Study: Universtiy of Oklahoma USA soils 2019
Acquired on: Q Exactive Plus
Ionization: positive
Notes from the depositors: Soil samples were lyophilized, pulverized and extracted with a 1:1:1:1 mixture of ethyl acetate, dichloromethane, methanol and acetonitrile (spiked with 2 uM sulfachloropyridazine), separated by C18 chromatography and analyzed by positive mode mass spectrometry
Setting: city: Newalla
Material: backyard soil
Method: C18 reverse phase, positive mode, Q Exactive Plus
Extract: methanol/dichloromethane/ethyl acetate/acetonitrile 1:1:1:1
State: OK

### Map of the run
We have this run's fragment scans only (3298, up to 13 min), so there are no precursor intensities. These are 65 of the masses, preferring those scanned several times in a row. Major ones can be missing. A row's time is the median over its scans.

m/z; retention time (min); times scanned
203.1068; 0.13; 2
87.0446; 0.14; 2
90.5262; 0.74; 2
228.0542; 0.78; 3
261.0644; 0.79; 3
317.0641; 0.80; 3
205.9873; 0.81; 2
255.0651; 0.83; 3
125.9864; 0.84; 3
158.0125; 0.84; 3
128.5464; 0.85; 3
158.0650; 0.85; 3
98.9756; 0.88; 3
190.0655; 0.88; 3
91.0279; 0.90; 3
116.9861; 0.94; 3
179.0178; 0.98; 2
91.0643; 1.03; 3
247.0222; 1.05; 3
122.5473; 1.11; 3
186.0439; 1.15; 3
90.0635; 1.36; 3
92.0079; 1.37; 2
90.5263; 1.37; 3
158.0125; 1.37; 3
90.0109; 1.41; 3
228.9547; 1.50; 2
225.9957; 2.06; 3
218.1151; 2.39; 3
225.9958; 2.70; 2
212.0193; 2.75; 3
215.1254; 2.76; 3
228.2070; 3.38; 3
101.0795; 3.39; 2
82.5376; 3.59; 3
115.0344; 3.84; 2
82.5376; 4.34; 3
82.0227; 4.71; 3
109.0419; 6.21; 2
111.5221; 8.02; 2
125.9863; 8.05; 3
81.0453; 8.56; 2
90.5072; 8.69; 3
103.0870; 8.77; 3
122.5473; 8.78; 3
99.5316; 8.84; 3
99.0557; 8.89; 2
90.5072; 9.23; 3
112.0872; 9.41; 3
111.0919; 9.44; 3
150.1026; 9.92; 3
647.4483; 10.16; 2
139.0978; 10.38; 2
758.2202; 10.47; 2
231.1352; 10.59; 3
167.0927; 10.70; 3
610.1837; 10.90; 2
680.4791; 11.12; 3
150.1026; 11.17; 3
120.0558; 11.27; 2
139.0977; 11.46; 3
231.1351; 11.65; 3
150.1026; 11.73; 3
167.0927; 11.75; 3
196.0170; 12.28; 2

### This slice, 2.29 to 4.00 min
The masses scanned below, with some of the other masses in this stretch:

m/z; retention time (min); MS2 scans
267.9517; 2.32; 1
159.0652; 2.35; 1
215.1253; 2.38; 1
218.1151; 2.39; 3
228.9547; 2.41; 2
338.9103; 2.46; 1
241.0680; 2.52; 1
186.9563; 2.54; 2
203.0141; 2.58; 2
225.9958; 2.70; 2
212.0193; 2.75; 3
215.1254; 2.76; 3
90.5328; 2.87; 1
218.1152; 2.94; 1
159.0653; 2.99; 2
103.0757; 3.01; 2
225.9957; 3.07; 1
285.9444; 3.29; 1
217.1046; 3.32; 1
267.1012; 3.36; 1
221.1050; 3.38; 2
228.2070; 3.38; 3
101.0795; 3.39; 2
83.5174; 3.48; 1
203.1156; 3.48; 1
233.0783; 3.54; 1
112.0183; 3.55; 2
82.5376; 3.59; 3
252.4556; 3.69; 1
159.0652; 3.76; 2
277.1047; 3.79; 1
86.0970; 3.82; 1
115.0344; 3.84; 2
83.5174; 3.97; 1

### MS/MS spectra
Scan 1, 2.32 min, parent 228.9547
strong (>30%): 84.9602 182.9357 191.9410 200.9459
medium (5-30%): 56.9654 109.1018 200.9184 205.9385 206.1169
Likely inorganic or metal-containing ion.

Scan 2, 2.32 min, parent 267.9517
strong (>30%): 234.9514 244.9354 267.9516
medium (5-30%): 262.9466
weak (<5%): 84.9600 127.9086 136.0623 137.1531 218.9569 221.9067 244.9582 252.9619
Likely inorganic or metal-containing ion.

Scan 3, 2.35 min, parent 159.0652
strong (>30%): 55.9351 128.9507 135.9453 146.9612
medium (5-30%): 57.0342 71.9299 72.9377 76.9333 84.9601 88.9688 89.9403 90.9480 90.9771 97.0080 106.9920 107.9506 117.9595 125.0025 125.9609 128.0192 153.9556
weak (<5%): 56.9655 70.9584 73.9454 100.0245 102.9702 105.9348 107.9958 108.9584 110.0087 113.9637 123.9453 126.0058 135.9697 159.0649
Best ion formula, uncertain: C7H11O4+. A better scan would help confirm this. Some main peaks are unassigned, so the spectrum may be mixed.

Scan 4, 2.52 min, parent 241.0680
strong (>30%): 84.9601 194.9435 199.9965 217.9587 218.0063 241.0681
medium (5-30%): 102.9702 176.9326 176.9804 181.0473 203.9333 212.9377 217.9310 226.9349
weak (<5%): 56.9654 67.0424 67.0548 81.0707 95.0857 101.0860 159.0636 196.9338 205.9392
Ion formula C9H14NaO6+; adduct and structure open. Some main peaks are unassigned, so the spectrum may be mixed.

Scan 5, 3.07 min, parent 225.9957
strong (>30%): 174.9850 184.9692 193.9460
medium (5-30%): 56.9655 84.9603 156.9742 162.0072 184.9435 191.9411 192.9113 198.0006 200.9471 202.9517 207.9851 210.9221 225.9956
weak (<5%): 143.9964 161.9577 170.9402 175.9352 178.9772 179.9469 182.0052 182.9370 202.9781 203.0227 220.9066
Likely inorganic or metal-containing ion.

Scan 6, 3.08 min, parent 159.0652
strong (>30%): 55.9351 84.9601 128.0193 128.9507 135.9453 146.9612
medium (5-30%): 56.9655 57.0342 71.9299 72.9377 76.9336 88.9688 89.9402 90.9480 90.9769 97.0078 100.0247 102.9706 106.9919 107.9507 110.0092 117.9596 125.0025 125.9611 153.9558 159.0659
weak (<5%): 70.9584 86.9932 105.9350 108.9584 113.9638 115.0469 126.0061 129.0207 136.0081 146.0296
Best ion formula, uncertain: C7H11O4+. The call may need more than this one scan. Some main peaks are unassigned, so the spectrum may be mixed.

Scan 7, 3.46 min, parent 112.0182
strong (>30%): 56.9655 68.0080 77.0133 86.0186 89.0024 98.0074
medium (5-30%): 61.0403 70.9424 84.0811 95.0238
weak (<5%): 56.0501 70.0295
No annotation.

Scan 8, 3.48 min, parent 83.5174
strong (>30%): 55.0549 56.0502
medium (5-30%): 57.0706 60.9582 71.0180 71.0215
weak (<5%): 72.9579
Unknown.

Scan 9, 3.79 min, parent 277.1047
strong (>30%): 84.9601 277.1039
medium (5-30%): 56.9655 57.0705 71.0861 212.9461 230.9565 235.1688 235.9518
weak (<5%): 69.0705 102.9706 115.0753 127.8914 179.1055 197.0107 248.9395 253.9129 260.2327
Small ions: 71.0861 C5H11+, 69.0705 C5H9+, 57.0705 C4H9+.

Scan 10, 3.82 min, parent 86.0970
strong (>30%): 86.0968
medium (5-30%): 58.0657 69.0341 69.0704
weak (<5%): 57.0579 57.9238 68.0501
C5H12N+; most likely C5H11N as [M+H]+. No structure assigned.
Peaks:
- 86.0968 = precursor
- 69.0704 = C5H9+ (loss of NH3)
- 58.0657 = C3H8N+ (loss of C2H4)
Candidates for C5H11N [M+H]+, with the chance of each:
- 0.41 Piperidine, C1CCNCC1
- 0.10 3-methylbutan-1-imine, CC(C)CC=N
- 0.04 2-methylbutan-1-imine, CCC(C)C=N
- 0.45 other

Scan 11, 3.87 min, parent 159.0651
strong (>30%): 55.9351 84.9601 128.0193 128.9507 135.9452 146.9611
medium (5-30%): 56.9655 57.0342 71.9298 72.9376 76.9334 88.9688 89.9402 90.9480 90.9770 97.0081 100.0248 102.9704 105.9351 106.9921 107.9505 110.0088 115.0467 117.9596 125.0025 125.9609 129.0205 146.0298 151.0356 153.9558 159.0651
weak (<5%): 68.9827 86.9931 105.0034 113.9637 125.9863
Best ion formula, uncertain: C7H11O4+. The call may need more than this one scan. Some main peaks are unassigned, so the spectrum may be mixed.

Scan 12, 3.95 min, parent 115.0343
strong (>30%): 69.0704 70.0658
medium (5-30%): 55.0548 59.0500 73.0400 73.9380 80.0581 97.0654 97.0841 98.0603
Small ions: 55.0548 C4H7+.

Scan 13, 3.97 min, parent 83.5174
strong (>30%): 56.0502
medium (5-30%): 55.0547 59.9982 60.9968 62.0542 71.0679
No annotation.

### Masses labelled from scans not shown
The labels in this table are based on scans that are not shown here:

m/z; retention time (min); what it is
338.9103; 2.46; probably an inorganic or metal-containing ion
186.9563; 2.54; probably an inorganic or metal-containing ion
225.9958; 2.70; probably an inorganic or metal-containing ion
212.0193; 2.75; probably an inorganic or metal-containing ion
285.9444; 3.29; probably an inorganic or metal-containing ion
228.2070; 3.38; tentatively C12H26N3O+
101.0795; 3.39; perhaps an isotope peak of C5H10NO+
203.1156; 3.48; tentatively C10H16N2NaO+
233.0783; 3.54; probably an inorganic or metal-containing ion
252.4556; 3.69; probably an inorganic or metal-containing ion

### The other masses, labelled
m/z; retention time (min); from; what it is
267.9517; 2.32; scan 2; probably an inorganic or metal-containing ion
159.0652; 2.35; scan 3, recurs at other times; tentatively C7H11O4+ (the spectrum may be mixed) (perhaps background, or a peak's tail)
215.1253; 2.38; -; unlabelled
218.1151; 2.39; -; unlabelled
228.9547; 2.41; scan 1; probably an inorganic or metal-containing ion
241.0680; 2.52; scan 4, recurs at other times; probably C9H14NaO6+ (the spectrum may be mixed) (perhaps background, or a peak's tail)
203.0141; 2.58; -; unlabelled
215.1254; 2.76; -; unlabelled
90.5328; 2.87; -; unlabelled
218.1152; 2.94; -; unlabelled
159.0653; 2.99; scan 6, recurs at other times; tentatively C7H11O4+ (the spectrum may be mixed) (perhaps background, or a peak's tail)
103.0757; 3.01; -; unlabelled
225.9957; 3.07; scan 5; probably an inorganic or metal-containing ion
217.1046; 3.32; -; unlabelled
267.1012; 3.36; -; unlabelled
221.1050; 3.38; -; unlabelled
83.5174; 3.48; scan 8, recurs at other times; unlabelled (perhaps background, or a peak's tail)
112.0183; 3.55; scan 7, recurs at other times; unlabelled (perhaps background, or a peak's tail)
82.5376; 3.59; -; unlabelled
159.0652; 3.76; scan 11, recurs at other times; tentatively C7H11O4+ (the spectrum may be mixed) (perhaps background, or a peak's tail)
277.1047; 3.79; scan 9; unlabelled
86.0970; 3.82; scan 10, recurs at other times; probably C5H11N [M+H]+ (perhaps background, or a peak's tail)
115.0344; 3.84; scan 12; unlabelled
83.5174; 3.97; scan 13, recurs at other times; unlabelled (perhaps background, or a peak's tail)